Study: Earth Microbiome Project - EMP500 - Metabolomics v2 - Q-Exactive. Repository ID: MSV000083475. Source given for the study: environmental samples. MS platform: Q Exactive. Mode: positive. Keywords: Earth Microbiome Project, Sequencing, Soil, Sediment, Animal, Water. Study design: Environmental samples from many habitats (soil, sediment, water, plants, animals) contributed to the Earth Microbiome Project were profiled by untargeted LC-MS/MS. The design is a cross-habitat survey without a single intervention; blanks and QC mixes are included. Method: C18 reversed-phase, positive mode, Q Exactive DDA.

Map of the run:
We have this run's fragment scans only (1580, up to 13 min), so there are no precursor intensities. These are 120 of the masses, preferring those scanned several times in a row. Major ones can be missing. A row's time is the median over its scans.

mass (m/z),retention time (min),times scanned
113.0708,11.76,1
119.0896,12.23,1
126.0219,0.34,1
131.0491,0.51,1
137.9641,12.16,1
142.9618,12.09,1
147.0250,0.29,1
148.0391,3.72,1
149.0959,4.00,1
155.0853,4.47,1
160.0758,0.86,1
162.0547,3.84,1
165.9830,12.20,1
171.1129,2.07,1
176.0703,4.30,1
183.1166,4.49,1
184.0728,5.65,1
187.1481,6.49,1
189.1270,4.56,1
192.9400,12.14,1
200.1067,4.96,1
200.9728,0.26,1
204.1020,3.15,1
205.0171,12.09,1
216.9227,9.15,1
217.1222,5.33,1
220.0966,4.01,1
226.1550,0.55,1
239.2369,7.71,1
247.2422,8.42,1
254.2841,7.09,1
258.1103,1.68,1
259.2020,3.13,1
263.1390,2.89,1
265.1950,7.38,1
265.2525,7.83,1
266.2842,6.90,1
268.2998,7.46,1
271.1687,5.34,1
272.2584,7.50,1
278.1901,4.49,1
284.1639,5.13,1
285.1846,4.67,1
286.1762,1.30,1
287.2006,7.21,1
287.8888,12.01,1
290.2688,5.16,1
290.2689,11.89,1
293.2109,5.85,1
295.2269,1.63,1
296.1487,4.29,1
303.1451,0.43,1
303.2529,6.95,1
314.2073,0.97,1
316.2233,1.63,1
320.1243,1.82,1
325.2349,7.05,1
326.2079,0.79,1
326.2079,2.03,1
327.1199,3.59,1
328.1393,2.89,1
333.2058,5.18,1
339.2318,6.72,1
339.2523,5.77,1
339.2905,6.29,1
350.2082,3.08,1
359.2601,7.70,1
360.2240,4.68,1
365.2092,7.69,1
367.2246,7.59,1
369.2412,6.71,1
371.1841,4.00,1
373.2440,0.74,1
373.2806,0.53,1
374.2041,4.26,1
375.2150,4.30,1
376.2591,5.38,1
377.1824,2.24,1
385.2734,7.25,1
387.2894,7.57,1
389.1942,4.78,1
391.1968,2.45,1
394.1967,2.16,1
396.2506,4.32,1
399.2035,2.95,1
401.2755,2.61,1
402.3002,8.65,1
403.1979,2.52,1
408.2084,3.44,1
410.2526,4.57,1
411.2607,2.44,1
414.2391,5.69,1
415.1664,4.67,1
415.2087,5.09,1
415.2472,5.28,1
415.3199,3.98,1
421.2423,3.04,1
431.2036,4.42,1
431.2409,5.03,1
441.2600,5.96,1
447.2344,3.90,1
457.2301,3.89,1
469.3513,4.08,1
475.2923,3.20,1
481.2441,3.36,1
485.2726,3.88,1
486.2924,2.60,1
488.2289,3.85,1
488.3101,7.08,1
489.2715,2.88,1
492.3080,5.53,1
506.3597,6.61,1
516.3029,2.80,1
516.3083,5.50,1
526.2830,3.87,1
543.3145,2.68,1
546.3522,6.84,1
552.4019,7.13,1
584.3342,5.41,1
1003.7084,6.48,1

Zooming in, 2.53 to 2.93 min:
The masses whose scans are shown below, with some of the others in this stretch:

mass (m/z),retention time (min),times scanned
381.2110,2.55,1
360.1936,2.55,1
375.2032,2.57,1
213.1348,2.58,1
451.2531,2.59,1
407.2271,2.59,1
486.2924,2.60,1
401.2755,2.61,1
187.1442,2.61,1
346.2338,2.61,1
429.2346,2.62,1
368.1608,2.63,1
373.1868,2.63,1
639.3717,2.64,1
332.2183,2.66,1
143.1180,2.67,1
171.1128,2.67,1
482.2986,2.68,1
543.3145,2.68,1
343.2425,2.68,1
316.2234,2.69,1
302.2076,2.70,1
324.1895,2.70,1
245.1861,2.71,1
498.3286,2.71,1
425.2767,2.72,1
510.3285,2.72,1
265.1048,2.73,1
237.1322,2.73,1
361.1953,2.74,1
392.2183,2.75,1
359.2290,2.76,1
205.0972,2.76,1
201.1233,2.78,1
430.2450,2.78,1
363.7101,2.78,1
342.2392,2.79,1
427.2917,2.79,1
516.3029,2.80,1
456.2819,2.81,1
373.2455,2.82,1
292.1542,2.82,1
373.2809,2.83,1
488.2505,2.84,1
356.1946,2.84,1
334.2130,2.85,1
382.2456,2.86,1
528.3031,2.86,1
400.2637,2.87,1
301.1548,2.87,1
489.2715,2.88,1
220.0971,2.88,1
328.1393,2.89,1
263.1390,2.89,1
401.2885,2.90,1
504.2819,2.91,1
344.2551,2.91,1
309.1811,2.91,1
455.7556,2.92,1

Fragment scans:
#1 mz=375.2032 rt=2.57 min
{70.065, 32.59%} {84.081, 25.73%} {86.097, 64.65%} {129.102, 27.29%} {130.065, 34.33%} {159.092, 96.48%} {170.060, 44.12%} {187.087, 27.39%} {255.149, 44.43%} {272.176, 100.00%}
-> Tentatively CCC(C)C(NC(=O)C(N)Cc1c[nH]c2ccccc12)C(=O)NCC(=O)O or a related isomer (C19H26N4O4, [M+H]+). Confidence 0.52.
Peak assignments:
- 70.065 C4H8N+
- 84.081 C5H10N+
- 86.097 C5H12N+
- 129.102 C6H13N2O+
- 130.065 C9H8N+
- 159.092 C10H11N2+
- 170.060 C11H8NO+
- 187.087 C11H11N2O+ (loss of C8H16N2O3)
- 255.149 C16H19N2O+ (loss of C3H8N2O3)
- 272.176 C16H22N3O+ (loss of C3H5NO3)

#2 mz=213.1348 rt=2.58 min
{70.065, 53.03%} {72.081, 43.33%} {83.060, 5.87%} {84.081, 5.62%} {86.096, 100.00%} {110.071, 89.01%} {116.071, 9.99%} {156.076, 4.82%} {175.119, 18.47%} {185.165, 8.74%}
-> Likely formula C9H16N4O2 ([M+H]+, ion C9H17N4O2+). Confidence 0.91. Likely class: Carboxylic acids and derivatives.
Peak assignments:
- 70.065 C4H8N+ (loss of C5H9N3O2)
- 72.081 C4H10N+ (loss of C5H7N3O2)
- 83.060 C4H7N2+ (loss of C5H10N2O2)
- 84.081 C5H10N+ (loss of C4H7N3O2)
- 86.096 C5H12N+ (loss of C4H5N3O2)
- 110.071 C5H8N3+ (loss of C4H9NO2)
- 116.071 C5H10NO2+ (loss of C4H7N3)
- 156.076 C6H10N3O2+ (loss of C3H7N)
- 175.119 C6H15N4O2+ (loss of C3H2)
Ranked candidates for C9H16N4O2 [M+H]+:
- 3-aminopropyl (2S)-2-amino-3-(1H-imidazol-5-yl)propanoate, NCCCOC(=O)C(N)Cc1cnc[nH]1 (0.13)
- NC(Cc1cnc[nH]1)C(=O)NCCCO (in silico) (0.06)
- something else (0.81)

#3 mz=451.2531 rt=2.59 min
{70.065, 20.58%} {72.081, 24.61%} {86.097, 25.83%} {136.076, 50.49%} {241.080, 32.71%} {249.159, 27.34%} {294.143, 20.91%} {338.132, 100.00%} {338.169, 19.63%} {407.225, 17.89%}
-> Likely formula C20H36N4O6 ([M+Na]+, ion C20H36N4NaO6+). This scan alone may not settle the call. Confidence 0.84.
Peak assignments:
- 70.065 C4H8N+
- 72.081 C4H10N+
- 86.097 C5H12N+
- 136.076 C8H10NO+
- 241.080 C8H14N2NaO5+
- 249.159 C14H21N2O2+
- 294.143 C12H21N3NaO4+ (loss of C8H15NO2)
- 338.132 C13H21N3NaO6+ (loss of C7H15N)
- 338.169 C14H25N3NaO5+ (loss of C6H11NO)
Ranked candidates for C20H36N4O6 [M+Na]+:
- CCC(C)C(NC(=O)C1CCCN1C(=O)C(NC(=O)C(N)C(C)O)C(C)C)C(=O)O (in silico) (0.05)
- CC(C)CC(NC(=O)C1CCCN1C(=O)C(NC(=O)C(N)C(C)O)C(C)C)C(=O)O (in silico) (0.05)
- something else (0.90)

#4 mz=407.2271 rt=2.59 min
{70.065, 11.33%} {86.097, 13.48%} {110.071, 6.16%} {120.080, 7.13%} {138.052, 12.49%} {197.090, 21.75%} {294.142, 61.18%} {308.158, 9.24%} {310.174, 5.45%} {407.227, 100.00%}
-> Likely formula C18H32N4O5 ([M+Na]+, ion C18H32N4NaO5+). Confidence 0.97. Likely class: Polypeptides.
Peak assignments:
- 70.065 C4H8N+
- 86.097 C5H12N+
- 110.071 C5H8N3+
- 120.080 C8H10N+
- 138.052 C5H9NNaO2+
- 197.090 C7H14N2NaO3+
- 294.142 C12H21N3NaO4+ (loss of C6H11NO)
- 308.158 C13H23N3NaO4+ (loss of C5H9NO)
- 310.174 C13H25N3NaO4+ (loss of C5H7NO)
- 407.227 C18H32N4NaO5+ precursor

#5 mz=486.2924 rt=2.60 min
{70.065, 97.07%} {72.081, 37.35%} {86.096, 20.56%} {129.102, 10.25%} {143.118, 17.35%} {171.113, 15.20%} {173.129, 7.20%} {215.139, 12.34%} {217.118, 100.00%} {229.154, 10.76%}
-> Likely formula C22H39N5O7 ([M+H]+, ion C22H40N5O7+). Confidence 0.96.
Peak assignments:
- 70.065 C4H8N+
- 72.081 C4H10N+
- 86.096 C5H12N+
- 129.102 C6H13N2O+
- 143.118 C7H15N2O+
- 171.113 C8H15N2O2+
- 173.129 C8H17N2O2+
- 215.139 C10H19N2O3+
- 217.118 C9H17N2O4+
- 229.154 C11H21N2O3+

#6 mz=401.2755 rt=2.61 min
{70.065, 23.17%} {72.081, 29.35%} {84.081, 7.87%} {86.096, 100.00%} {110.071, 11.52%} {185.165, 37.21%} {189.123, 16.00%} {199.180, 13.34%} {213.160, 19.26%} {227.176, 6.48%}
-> Likely formula C19H36N4O5 ([M+H]+, ion C19H37N4O5+). Confidence 0.96. Likely class: Polypeptides.
Peak assignments:
- 70.065 C4H8N+
- 72.081 C4H10N+
- 84.081 C5H10N+
- 86.096 C5H12N+
- 110.071 C5H8N3+
- 185.165 C10H21N2O+
- 189.123 C8H17N2O3+
- 199.180 C11H23N2O+
- 213.160 C11H21N2O2+ (loss of C8H16N2O3)
- 227.176 C12H23N2O2+ (loss of C7H14N2O3)

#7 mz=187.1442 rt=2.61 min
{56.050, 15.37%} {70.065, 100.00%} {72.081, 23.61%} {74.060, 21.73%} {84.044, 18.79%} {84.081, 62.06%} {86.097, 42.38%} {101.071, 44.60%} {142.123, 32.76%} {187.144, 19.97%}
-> Tentative composition C9H19N2O2+. Confidence 0.78.
Peak assignments:
- 56.050 C3H6N+ (loss of C6H13NO2)
- 70.065 C4H8N+ (loss of C5H11NO2)
- 72.081 C4H10N+ (loss of C5H9NO2)
- 74.060 C3H8NO+ (loss of C6H11NO)
- 84.044 C4H6NO+ (loss of C5H13NO)
- 84.081 C5H10N+ (loss of C4H9NO2)
- 86.097 C5H12N+ (loss of C4H7NO2)
- 101.071 C4H9N2O+ (loss of C5H10O)
- 142.123 C8H16NO+ (loss of CH3NO)
- 187.144 C9H19N2O2+ precursor

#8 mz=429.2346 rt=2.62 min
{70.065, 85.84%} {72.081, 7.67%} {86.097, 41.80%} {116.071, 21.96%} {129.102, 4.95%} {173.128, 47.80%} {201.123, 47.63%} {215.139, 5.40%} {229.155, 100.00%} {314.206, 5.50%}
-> Small ions: 173.128 C8H17N2O2+, 116.071 C5H10NO2+, 86.097 C5H12N+, 72.081 C4H10N+, 70.065 C4H8N+. Possible markers: 86.097 (leucine or isoleucine immonium), 70.065 (proline immonium). Ranked ion formulas (unconfirmed): C19H33N4O7+ 0.37.

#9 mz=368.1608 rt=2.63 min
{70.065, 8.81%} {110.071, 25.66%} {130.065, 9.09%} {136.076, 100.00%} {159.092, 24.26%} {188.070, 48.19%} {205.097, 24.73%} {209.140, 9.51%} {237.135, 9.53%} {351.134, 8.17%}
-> Likely formula C20H21N3O4 ([M+H]+, ion C20H22N3O4+). Confidence 0.97. Likely class: Carboxylic acids and derivatives.
Peak assignments:
- 70.065 C4H8N+
- 110.071 C5H8N3+
- 130.065 C9H8N+
- 136.076 C8H10NO+
- 159.092 C10H11N2+
- 188.070 C11H10NO2+ (loss of C9H12N2O2)
- 205.097 C11H13N2O2+ (loss of C9H9NO2)
- 351.134 C20H19N2O4+ (loss of NH3)
Ranked candidates for C20H21N3O4 [M+H]+:
- YW dipeptide, NC(Cc1ccc(O)cc1)C(=O)NC(Cc1c[nH]c2ccccc12)C(=O)O (0.50)
- Tryptophyltyrosine, NC(Cc1c[nH]c2ccccc12)C(=O)NC(Cc1ccc(O)cc1)C(=O)O (0.09)
- NC(Cc1ccc(O)cc1)C(=O)OC(=O)C(N)Cc1c[nH]c2ccccc12 (0.07)
- NC(Cc1ccc(OC(=O)C(N)Cc2c[nH]c3ccccc23)cc1)C(=O)O (0.03)
- something else (0.31)

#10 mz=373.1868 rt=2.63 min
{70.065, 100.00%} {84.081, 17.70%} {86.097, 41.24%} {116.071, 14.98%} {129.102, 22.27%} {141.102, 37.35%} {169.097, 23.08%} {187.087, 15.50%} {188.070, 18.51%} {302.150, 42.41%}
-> Likely formula C19H24N4O4 ([M+H]+, ion C19H25N4O4+). Confidence 0.92.
Peak assignments:
- 70.065 C4H8N+
- 84.081 C5H10N+
- 86.097 C5H12N+
- 116.071 C5H10NO2+
- 129.102 C6H13N2O+
- 141.102 C7H13N2O+
- 169.097 C8H13N2O2+
- 187.087 C11H11N2O+ (loss of C8H14N2O3)
- 188.070 C11H10NO2+ (loss of C8H15N3O2)
- 302.150 C16H20N3O3+ (loss of C3H5NO)
Ranked candidates for C19H24N4O4 [M+H]+:
- CC(N)C(=O)N1CCCC1C(=O)NC(Cc1c[nH]c2ccccc12)C(=O)O (0.52)
- something else (0.48)

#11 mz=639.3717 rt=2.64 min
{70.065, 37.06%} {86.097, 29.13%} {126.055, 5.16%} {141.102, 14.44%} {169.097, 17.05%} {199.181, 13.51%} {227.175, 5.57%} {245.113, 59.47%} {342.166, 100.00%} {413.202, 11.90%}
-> Likely formula C30H50N6O9 ([M+H]+, ion C30H51N6O9+). Confidence 0.99. Likely class: Polypeptides.
Peak assignments:
- 70.065 C4H8N+
- 86.097 C5H12N+
- 126.055 C6H8NO2+
- 141.102 C7H13N2O+
- 169.097 C8H13N2O2+
- 199.181 C11H23N2O+
- 227.175 C12H23N2O2+
- 245.113 C10H17N2O5+
- 342.166 C15H24N3O6+
- 413.202 C18H29N4O7+
Ranked candidates for C30H50N6O9 [M+H]+:
- CCC(C)C(N)C(=O)NC(C(=O)NC(C)C(=O)N1CCCC1C(=O)N1CCCC1C(=O)NC(CCC(=O)O)C(=O)O)C(C)CC (in silico) (0.08)
- CCC(C)C(N)C(=O)NC(CC(C)C)C(=O)NC(C)C(=O)N1CCCC1C(=O)N1CCCC1C(=O)NC(CCC(=O)O)C(=O)O (in silico) (0.03)
- something else (0.89)

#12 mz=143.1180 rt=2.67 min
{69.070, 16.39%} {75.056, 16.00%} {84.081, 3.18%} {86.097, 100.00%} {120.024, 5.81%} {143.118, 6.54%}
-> Composition C7H15N2O+; not identified further. Confidence 1.00. Likely class: Carboxylic acids and derivatives. Possibly formed in the source.
Peak assignments:
- 69.070 C5H9+ (loss of C2H6N2O)
- 75.056 C2H7N2O+ (loss of C5H8)
- 86.097 C5H12N+ (loss of C2H3NO)
- 143.118 C7H15N2O+ precursor

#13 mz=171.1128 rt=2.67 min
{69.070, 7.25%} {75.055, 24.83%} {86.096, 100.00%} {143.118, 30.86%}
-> Composition C8H15N2O2+; not identified further. Confidence 1.00.
Peak assignments:
- 69.070 C5H9+ (loss of C3H6N2O2)
- 75.055 C2H7N2O+ (loss of C6H8O)
- 86.096 C5H12N+ (loss of C3H3NO2)
- 143.118 C7H15N2O+ (loss of CO)

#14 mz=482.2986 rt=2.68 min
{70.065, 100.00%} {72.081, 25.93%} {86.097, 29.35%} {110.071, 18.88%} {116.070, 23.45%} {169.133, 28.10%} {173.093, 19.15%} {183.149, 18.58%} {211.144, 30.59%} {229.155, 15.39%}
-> Tentative composition C23H40N5O6+. This scan alone may not settle the call. Confidence 0.65.
Peak assignments:
- 70.065 C4H8N+
- 72.081 C4H10N+
- 86.097 C5H12N+
- 110.071 C5H8N3+
- 116.070 C5H10NO2+
- 169.133 C9H17N2O+
- 173.093 C7H13N2O3+
- 183.149 C10H19N2O+
- 211.144 C11H19N2O2+
- 229.155 C11H21N2O3+

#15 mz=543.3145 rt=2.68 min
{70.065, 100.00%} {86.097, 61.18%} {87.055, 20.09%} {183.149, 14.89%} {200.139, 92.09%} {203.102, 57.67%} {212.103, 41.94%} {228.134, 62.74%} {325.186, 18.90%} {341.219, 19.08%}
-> Likely formula C24H42N6O8 ([M+H]+, ion C24H43N6O8+). Confidence 0.96. Likely class: Polypeptides.
Peak assignments:
- 70.065 C4H8N+
- 86.097 C5H12N+
- 87.055 C3H7N2O+
- 183.149 C10H19N2O+
- 200.139 C9H18N3O2+
- 203.102 C8H15N2O4+
- 212.103 C9H14N3O3+
- 228.134 C10H18N3O3+
- 341.219 C16H29N4O4+

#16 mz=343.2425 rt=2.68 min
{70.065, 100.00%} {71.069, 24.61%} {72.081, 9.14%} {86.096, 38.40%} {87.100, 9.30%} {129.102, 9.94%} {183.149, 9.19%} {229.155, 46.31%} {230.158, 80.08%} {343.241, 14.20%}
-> Small ions: 129.102 C6H13N2O+, 86.096 C5H12N+, 72.081 C4H10N+, 70.065 C4H8N+. Possible markers: 86.096 (leucine or isoleucine immonium), 70.065 (proline immonium).

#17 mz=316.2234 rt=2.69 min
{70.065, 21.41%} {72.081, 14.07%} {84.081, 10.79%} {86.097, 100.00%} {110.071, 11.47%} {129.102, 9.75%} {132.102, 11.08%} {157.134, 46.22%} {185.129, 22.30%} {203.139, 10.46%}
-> Tentatively Ala-Leu-Ile, CCC(C)C(NC(=O)C(CC(C)C)NC(=O)C(C)N)C(=O)O or a related isomer (C15H29N3O4, [M+H]+). Confidence 0.51.
Peak assignments:
- 70.065 C4H8N+
- 72.081 C4H10N+
- 84.081 C5H10N+
- 86.097 C5H12N+
- 110.071 C5H8N3+
- 129.102 C6H13N2O+ (loss of C9H17NO3)
- 132.102 C6H14NO2+ (loss of C9H16N2O2)
- 157.134 C8H17N2O+ (loss of C7H13NO3)
- 185.129 C9H17N2O2+ (loss of C6H13NO2)
- 203.139 C9H19N2O3+ (loss of C6H11NO)

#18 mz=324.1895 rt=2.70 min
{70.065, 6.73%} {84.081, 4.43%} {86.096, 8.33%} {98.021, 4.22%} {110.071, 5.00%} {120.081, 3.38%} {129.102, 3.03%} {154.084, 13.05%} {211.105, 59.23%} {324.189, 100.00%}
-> Likely formula C14H27N3O4 ([M+Na]+, ion C14H27N3NaO4+). Confidence 0.98.
Peak assignments:
- 70.065 C4H8N+
- 84.081 C5H10N+
- 86.096 C5H12N+
- 98.021 C2H5NNaO2+
- 110.071 C5H8N3+
- 120.081 C8H10N+
- 129.102 C6H13N2O+ (loss of C8H14NNaO3)
- 154.084 C6H13NNaO2+ (loss of C8H14N2O2)
- 211.105 C8H16N2NaO3+ (loss of C6H11NO)
- 324.189 C14H27N3NaO4+ precursor

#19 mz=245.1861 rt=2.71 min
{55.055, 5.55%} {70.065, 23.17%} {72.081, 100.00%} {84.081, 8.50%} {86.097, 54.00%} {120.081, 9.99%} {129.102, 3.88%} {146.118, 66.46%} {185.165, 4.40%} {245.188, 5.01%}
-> Likely formula C12H24N2O3 ([M+H]+, ion C12H25N2O3+). Confidence 0.99. Likely class: Carboxylic acids and derivatives.
Peak assignments:
- 55.055 C4H7+ (loss of C8H18N2O3)
- 70.065 C4H8N+ (loss of C8H17NO3)
- 72.081 C4H10N+ (loss of C8H15NO3)
- 84.081 C5H10N+ (loss of C7H15NO3)
- 86.097 C5H12N+ (loss of C7H13NO3)
- 120.081 C8H10N+
- 146.118 C7H16NO2+ (loss of C5H9NO)
- 185.165 C10H21N2O+ (loss of C2H4O2)
- 245.188 C12H25N2O3+ precursor

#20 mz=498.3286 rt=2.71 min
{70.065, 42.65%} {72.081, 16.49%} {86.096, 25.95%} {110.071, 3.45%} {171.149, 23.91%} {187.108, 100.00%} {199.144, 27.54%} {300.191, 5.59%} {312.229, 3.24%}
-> Small ions: 171.149 C9H19N2O+, 86.096 C5H12N+, 72.081 C4H10N+, 70.065 C4H8N+. Possible markers: 86.096 (leucine or isoleucine immonium), 70.065 (proline immonium). Ranked ion formulas (unconfirmed): C24H44N5O6+ 0.21.

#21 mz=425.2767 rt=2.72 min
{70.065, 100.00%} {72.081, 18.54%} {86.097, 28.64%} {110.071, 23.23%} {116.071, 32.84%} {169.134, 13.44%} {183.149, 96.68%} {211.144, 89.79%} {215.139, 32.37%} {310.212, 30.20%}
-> Likely formula C21H36N4O5 ([M+H]+, ion C21H37N4O5+). Confidence 0.98.
Peak assignments:
- 70.065 C4H8N+
- 72.081 C4H10N+
- 86.097 C5H12N+
- 110.071 C5H8N3+
- 116.071 C5H10NO2+
- 169.134 C9H17N2O+
- 183.149 C10H19N2O+
- 211.144 C11H19N2O2+
- 215.139 C10H19N2O3+
- 310.212 C16H28N3O3+ (loss of C5H9NO2)
Ranked candidates for C21H36N4O5 [M+H]+:
- CC(C)CC(N)C(=O)N1CCCC1C(=O)NC(C(=O)N1CCCC1C(=O)O)C(C)C (in silico) (0.11)
- CCC(C)C(N)C(=O)N1CCCC1C(=O)NC(C(=O)N1CCCC1C(=O)O)C(C)C (in silico) (0.03)
- something else (0.86)

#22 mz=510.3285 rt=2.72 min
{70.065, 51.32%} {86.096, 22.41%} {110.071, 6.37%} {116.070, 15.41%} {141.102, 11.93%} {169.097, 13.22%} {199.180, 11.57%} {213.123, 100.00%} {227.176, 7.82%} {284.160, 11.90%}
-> Likely formula C25H43N5O6 ([M+H]+, ion C25H44N5O6+). Confidence 0.99. Likely class: Polypeptides.
Peak assignments:
- 70.065 C4H8N+
- 86.096 C5H12N+
- 110.071 C5H8N3+
- 116.070 C5H10NO2+
- 141.102 C7H13N2O+
- 169.097 C8H13N2O2+
- 199.180 C11H23N2O+
- 213.123 C10H17N2O3+
- 227.176 C12H23N2O2+
- 284.160 C13H22N3O4+

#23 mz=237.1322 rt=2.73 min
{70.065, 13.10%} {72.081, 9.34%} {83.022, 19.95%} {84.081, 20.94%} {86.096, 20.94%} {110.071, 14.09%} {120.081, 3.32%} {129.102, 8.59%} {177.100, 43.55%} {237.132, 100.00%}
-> Small ions: 129.102 C6H13N2O+, 110.071 C5H8N3+, 86.096 C5H12N+, 84.081 C5H10N+, 72.081 C4H10N+, 70.065 C4H8N+. Possible markers: 110.071 (histidine immonium), 86.096 (leucine or isoleucine immonium), 84.081 (lysine or pipecolate immonium).

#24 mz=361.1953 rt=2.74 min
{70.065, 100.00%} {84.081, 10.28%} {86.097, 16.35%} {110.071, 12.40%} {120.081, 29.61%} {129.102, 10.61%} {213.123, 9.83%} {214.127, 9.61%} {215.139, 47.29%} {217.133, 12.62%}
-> Tentative composition C19H26N3O4+. The selected precursor is its M+1 isotope peak. Confidence 0.54.

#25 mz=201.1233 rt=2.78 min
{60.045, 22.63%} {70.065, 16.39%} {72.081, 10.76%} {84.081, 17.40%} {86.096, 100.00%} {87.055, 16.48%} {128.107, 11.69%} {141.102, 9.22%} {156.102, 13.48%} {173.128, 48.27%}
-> Composition C9H17N2O3+; not identified further. Confidence 1.00.
Peak assignments:
- 60.045 C2H6NO+ (loss of C7H11NO2)
- 70.065 C4H8N+ (loss of C5H9NO3)
- 72.081 C4H10N+ (loss of C5H7NO3)
- 84.081 C5H10N+ (loss of C4H7NO3)
- 86.096 C5H12N+ (loss of C4H5NO3)
- 87.055 C3H7N2O+ (loss of C6H10O2)
- 128.107 C7H14NO+ (loss of C2H3NO2)
- 141.102 C7H13N2O+ (loss of C2H4O2)
- 156.102 C8H14NO2+ (loss of CH3NO)
- 173.128 C8H17N2O2+ (loss of CO)

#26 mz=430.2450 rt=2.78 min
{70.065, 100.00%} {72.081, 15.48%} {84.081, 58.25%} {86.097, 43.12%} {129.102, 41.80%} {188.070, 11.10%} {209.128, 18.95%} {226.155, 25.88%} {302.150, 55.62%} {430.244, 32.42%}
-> [M+H]+ of C22H31N5O4; probably NCCCCC(N)C(=O)N1CCCC1C(=O)NC(Cc1c[nH]c2ccccc12)C(=O)O or a near isomer. Confidence 0.73. Likely class: Carboxylic acids and derivatives.
Peak assignments:
- 70.065 C4H8N+
- 72.081 C4H10N+
- 84.081 C5H10N+
- 86.097 C5H12N+
- 129.102 C6H13N2O+
- 188.070 C11H10NO2+
- 209.128 C11H17N2O2+
- 226.155 C11H20N3O2+
- 302.150 C16H20N3O3+ (loss of C6H12N2O)
- 430.244 C22H32N5O4+ precursor

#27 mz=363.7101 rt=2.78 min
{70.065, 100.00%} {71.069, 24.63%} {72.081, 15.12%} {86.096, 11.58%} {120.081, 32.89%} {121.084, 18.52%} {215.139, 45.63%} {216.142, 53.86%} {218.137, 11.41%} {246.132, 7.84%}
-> Small ions: 120.081 C8H10N+, 86.096 C5H12N+, 72.081 C4H10N+, 70.065 C4H8N+. Possible markers: 120.081 (phenylalanine immonium), 70.065 (proline immonium).

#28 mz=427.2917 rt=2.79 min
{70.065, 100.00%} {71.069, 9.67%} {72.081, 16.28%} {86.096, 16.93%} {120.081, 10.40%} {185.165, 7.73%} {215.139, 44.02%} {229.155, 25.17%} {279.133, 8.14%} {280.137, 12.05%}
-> Likely formula C21H38N4O5 ([M+H]+, ion C21H39N4O5+). Confidence 0.97. Likely class: Polypeptides.
Peak assignments:
- 70.065 C4H8N+
- 72.081 C4H10N+
- 86.096 C5H12N+
- 120.081 C8H10N+
- 185.165 C10H21N2O+
- 215.139 C10H19N2O3+
- 229.155 C11H21N2O3+ (loss of C10H18N2O2)

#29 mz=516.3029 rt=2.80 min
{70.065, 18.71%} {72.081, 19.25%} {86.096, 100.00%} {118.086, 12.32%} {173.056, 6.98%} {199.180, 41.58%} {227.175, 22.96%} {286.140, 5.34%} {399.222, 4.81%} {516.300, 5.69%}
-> Likely formula C23H41N5O8 ([M+H]+, ion C23H42N5O8+). Confidence 0.98. Likely class: Polypeptides.
Peak assignments:
- 70.065 C4H8N+
- 72.081 C4H10N+
- 86.096 C5H12N+
- 118.086 C5H12NO2+
- 173.056 C6H9N2O4+
- 199.180 C11H23N2O+
- 227.175 C12H23N2O2+
- 286.140 C12H20N3O5+
- 516.300 C23H42N5O8+ precursor

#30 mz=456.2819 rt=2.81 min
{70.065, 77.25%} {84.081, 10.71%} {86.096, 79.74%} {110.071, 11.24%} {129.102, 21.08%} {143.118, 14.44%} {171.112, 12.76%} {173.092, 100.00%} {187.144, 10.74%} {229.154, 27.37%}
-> Likely formula C21H37N5O6 ([M+H]+, ion C21H38N5O6+). Confidence 0.94.
Peak assignments:
- 70.065 C4H8N+
- 84.081 C5H10N+
- 86.096 C5H12N+
- 110.071 C5H8N3+
- 129.102 C6H13N2O+
- 143.118 C7H15N2O+
- 171.112 C8H15N2O2+
- 173.092 C7H13N2O3+
- 187.144 C9H19N2O2+
- 229.154 C11H21N2O3+

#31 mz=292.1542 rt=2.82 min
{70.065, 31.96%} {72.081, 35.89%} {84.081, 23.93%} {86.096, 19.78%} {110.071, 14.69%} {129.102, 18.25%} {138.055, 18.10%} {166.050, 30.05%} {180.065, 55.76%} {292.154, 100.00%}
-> Composition C16H22NO4+; not identified further. Confidence 0.96.
Peak assignments:
- 70.065 C4H8N+
- 72.081 C4H10N+
- 84.081 C5H10N+
- 86.096 C5H12N+
- 138.055 C7H8NO2+ (loss of C9H14O2)
- 166.050 C8H8NO3+ (loss of C8H14O)
- 180.065 C9H10NO3+ (loss of C7H12O)
- 292.154 C16H22NO4+ precursor

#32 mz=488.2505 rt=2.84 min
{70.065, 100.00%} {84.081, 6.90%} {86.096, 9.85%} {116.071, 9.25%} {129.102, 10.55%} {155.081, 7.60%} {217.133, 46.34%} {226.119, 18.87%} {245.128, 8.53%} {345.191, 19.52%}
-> Likely formula C24H33N5O6 ([M+H]+, ion C24H34N5O6+). Confidence 1.00. Likely class: Polypeptides.
Peak assignments:
- 70.065 C4H8N+
- 84.081 C5H10N+
- 86.096 C5H12N+
- 116.071 C5H10NO2+
- 129.102 C6H13N2O+
- 155.081 C7H11N2O2+
- 217.133 C13H17N2O+
- 226.119 C10H16N3O3+
- 245.128 C14H17N2O2+
- 345.191 C18H25N4O3+ (loss of C6H9NO3)
Ranked candidates for C24H33N5O6 [M+H]+:
- CC(N)C(=O)NCC(=O)N1CCCC1C(=O)NC(Cc1ccccc1)C(=O)N1CCCC1C(=O)O (in silico) (0.14)
- CC(NC(=O)CN)C(=O)N1CCCC1C(=O)NC(Cc1ccccc1)C(=O)N1CCCC1C(=O)O (in silico) (0.05)
- something else (0.81)

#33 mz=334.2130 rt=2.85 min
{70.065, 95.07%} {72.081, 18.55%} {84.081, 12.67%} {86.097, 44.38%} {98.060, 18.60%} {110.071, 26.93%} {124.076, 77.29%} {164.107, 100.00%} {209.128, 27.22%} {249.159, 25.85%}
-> Likely formula C18H27N3O3 ([M+H]+, ion C18H28N3O3+). This scan alone may not settle the call. Confidence 0.83.
Peak assignments:
- 70.065 C4H8N+
- 72.081 C4H10N+
- 84.081 C5H10N+
- 86.097 C5H12N+
- 98.060 C5H8NO+
- 110.071 C5H8N3+
- 124.076 C7H10NO+
- 164.107 C10H14NO+ (loss of C8H14N2O2)
- 209.128 C11H17N2O2+ (loss of C7H11NO)
- 249.159 C14H21N2O2+ (loss of C4H7NO)

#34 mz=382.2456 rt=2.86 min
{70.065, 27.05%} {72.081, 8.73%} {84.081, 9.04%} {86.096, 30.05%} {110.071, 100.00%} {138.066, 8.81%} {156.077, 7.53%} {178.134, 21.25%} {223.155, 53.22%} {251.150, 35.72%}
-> Tentatively CCC(C)C(NC(=O)C(Cc1cnc[nH]1)NC(=O)C(N)CC(C)C)C(=O)O or a related isomer (C18H31N5O4, [M+H]+). Confidence 0.52. Likely class: Polypeptides.
Peak assignments:
- 70.065 C4H8N+
- 72.081 C4H10N+
- 84.081 C5H10N+
- 86.096 C5H12N+
- 110.071 C5H8N3+
- 138.066 C6H8N3O+
- 156.077 C6H10N3O2+
- 178.134 C10H16N3+
- 223.155 C11H19N4O+ (loss of C7H13NO3)
- 251.150 C12H19N4O2+ (loss of C6H13NO2)

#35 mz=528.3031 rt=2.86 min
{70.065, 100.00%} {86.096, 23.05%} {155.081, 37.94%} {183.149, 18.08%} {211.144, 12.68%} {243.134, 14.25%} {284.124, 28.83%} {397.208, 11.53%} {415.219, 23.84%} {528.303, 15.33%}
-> Likely formula C24H41N5O8 ([M+H]+, ion C24H42N5O8+). Confidence 0.97.
Peak assignments:
- 70.065 C4H8N+
- 86.096 C5H12N+
- 155.081 C7H11N2O2+
- 183.149 C10H19N2O+
- 211.144 C11H19N2O2+
- 243.134 C11H19N2O4+
- 284.124 C12H18N3O5+
- 397.208 C18H29N4O6+ (loss of C6H13NO2)
- 415.219 C18H31N4O7+ (loss of C6H11NO)
- 528.303 C24H42N5O8+ precursor

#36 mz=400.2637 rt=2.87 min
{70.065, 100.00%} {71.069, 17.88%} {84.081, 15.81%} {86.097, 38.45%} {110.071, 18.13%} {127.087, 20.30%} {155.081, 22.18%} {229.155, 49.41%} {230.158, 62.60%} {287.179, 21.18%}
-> Small ions: 155.081 C7H11N2O2+, 127.087 C6H11N2O+, 110.071 C5H8N3+, 86.097 C5H12N+, 84.081 C5H10N+, 70.065 C4H8N+. Possible markers: 110.071 (histidine immonium), 86.097 (leucine or isoleucine immonium), 84.081 (lysine or pipecolate immonium).

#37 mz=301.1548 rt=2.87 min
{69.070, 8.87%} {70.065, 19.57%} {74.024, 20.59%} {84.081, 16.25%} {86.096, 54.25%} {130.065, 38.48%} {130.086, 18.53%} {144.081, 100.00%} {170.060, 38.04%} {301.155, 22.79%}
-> Composition C17H21N2O3+; not identified further. Confidence 0.99.
Peak assignments:
- 69.070 C5H9+
- 70.065 C4H8N+
- 74.024 C2H4NO2+
- 84.081 C5H10N+
- 86.096 C5H12N+
- 130.065 C9H8N+ (loss of C8H13NO3)
- 130.086 C6H12NO2+ (loss of C11H9NO)
- 144.081 C10H10N+ (loss of C7H11NO3)
- 170.060 C11H8NO+ (loss of C6H13NO2)
- 301.155 C17H21N2O3+ precursor

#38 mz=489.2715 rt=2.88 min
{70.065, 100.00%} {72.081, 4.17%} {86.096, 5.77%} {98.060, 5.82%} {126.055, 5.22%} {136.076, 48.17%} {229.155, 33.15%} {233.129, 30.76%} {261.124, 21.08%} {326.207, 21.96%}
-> Likely formula C25H36N4O6 ([M+H]+, ion C25H37N4O6+). Confidence 0.93. Likely class: Polypeptides.
Peak assignments:
- 70.065 C4H8N+
- 72.081 C4H10N+
- 86.096 C5H12N+
- 98.060 C5H8NO+
- 126.055 C6H8NO2+
- 136.076 C8H10NO+
- 229.155 C11H21N2O3+
- 233.129 C13H17N2O2+
- 261.124 C14H17N2O3+
- 326.207 C16H28N3O4+ (loss of C9H9NO2)
Ranked candidates for C25H36N4O6 [M+H]+:
- CCC(C)C(NC(=O)C1CCCN1C(=O)C1CCCN1C(=O)C(N)Cc1ccc(O)cc1)C(=O)O (in silico) (0.11)
- CC(C)CC(NC(=O)C1CCCN1C(=O)C1CCCN1C(=O)C(N)Cc1ccc(O)cc1)C(=O)O (in silico) (0.04)
- something else (0.85)

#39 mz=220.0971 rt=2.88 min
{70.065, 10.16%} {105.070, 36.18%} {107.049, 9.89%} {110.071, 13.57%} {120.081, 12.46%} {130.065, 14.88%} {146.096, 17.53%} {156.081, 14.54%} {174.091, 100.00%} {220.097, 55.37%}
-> Composition C12H14NO3+; not identified further. Confidence 0.99. Likely class: Carboxylic acids and derivatives.
Peak assignments:
- 70.065 C4H8N+ (loss of C8H6O3)
- 105.070 C8H9+ (loss of C4H5NO3)
- 107.049 C7H7O+ (loss of C5H7NO2)
- 120.081 C8H10N+ (loss of C4H4O3)
- 130.065 C9H8N+ (loss of C3H6O3)
- 146.096 C10H12N+ (loss of C2H2O3)
- 156.081 C11H10N+ (loss of CH2O2 + H2O)
- 174.091 C11H12NO+ (loss of CH2O2)
- 220.097 C12H14NO3+ precursor

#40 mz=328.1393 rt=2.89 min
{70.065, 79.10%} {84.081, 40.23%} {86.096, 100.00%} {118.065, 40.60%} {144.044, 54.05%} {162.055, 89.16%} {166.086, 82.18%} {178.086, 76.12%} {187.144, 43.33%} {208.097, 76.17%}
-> Likely formula C15H21NO7 ([M+H]+, ion C15H22NO7+). Confidence 0.97. Likely class: Benzene and substituted derivatives.
Peak assignments:
- 70.065 C4H8N+
- 84.081 C5H10N+
- 86.096 C5H12N+
- 118.065 C8H8N+
- 144.044 C9H6NO+
- 162.055 C9H8NO2+ (loss of C6H14O5)
- 166.086 C9H12NO2+ (loss of C6H10O5)
- 178.086 C10H12NO2+ (loss of C5H10O5)
- 208.097 C11H14NO3+ (loss of C4H8O4)
Ranked candidates for C15H21NO7 [M+H]+:
- CCOC(=O)c1ccc(NC2OC(CO)C(O)C(O)C2O)cc1 (0.28)
- CCOC(=O)c1ccc(NC2(CO)OC(CO)C(O)C2O)cc1 (0.07)
- something else (0.65)

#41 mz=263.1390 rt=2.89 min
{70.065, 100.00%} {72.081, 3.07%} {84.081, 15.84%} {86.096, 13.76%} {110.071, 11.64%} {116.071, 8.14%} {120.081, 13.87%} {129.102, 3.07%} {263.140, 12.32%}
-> Composition C14H19N2O3+; not identified further. Confidence 0.99.
Peak assignments:
- 70.065 C4H8N+ (loss of C10H11NO3)
- 84.081 C5H10N+ (loss of C9H9NO3)
- 86.096 C5H12N+ (loss of C9H7NO3)
- 116.071 C5H10NO2+ (loss of C9H9NO)
- 120.081 C8H10N+ (loss of C6H9NO3)
- 263.140 C14H19N2O3+ precursor

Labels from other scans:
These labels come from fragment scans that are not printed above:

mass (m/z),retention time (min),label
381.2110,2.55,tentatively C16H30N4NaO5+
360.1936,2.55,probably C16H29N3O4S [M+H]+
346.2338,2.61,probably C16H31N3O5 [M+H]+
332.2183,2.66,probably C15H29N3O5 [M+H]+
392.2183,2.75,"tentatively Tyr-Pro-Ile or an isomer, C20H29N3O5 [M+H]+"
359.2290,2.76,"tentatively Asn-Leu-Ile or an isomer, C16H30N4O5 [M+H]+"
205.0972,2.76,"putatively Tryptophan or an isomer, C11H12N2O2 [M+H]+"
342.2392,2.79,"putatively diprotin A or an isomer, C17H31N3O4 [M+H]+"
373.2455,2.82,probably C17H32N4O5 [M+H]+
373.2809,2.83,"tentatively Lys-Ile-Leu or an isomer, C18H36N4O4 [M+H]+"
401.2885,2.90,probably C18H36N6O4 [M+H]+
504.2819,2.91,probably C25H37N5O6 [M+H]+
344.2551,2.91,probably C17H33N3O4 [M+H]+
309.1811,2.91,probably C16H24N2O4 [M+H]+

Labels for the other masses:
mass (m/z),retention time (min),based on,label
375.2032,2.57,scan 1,"tentatively CCC(C)C(NC(=O)C(N)Cc1c[nH]c2ccccc12)C(=O)NCC(=O)O or an isomer, C19H26N4O4 [M+H]+"
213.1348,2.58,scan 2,probably C9H16N4O2 [M+H]+
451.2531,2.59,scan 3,probably C20H36N4O6 [M+Na]+
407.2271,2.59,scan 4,probably C18H32N4O5 [M+Na]+
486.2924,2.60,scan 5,probably C22H39N5O7 [M+H]+
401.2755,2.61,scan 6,probably C19H36N4O5 [M+H]+
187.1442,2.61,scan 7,tentatively C9H19N2O2+
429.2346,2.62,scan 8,unknown
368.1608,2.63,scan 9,probably C20H21N3O4 [M+H]+
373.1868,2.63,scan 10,probably C19H24N4O4 [M+H]+
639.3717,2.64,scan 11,probably C30H50N6O9 [M+H]+
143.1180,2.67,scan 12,C7H15N2O+
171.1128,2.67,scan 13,C8H15N2O2+
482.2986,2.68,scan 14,tentatively C23H40N5O6+
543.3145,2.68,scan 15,probably C24H42N6O8 [M+H]+
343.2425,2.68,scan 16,unknown
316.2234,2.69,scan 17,"tentatively Ala-Leu-Ile or an isomer, C15H29N3O4 [M+H]+"
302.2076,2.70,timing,probably [M+H]+ of the molecule that gives 324.1895 (C14H27N3O4)
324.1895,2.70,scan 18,probably C14H27N3O4 [M+Na]+
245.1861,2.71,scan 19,probably C12H24N2O3 [M+H]+
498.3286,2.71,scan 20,unknown
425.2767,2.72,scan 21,probably C21H36N4O5 [M+H]+
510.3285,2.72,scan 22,probably C25H43N5O6 [M+H]+
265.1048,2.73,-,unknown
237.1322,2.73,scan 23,unknown
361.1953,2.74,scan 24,perhaps an isotope peak of C19H26N3O4+
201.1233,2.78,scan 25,C9H17N2O3+
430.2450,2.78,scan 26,"likely NCCCCC(N)C(=O)N1CCCC1C(=O)NC(Cc1c[nH]c2ccccc12)C(=O)O or an isomer, C22H31N5O4 [M+H]+"
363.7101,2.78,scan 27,unknown
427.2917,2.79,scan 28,probably C21H38N4O5 [M+H]+
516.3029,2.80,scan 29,probably C23H41N5O8 [M+H]+
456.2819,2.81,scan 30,probably C21H37N5O6 [M+H]+
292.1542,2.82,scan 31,C16H22NO4+
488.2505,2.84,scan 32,probably C24H33N5O6 [M+H]+
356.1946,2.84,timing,probably [M+Na]+ of the molecule that gives 334.2130 (C18H27N3O3)
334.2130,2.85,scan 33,probably C18H27N3O3 [M+H]+
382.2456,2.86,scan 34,"tentatively CCC(C)C(NC(=O)C(Cc1cnc[nH]1)NC(=O)C(N)CC(C)C)C(=O)O or an isomer, C18H31N5O4 [M+H]+"
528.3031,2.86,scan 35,probably C24H41N5O8 [M+H]+
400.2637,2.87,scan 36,unknown
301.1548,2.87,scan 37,C17H21N2O3+
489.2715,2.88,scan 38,probably C25H36N4O6 [M+H]+
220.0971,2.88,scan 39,C12H14NO3+
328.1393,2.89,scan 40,probably C15H21NO7 [M+H]+
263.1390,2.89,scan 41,C14H19N2O3+
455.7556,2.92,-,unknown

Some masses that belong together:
- At 2.70 min, 2 masses probably come from one molecule, C14H27N3O4: 324.1895 [M+Na]+ and 302.2076 [M+H]+.
- At 2.85 min, 2 masses probably come from one molecule, C18H27N3O3: 334.2130 [M+H]+ and 356.1946 [M+Na]+.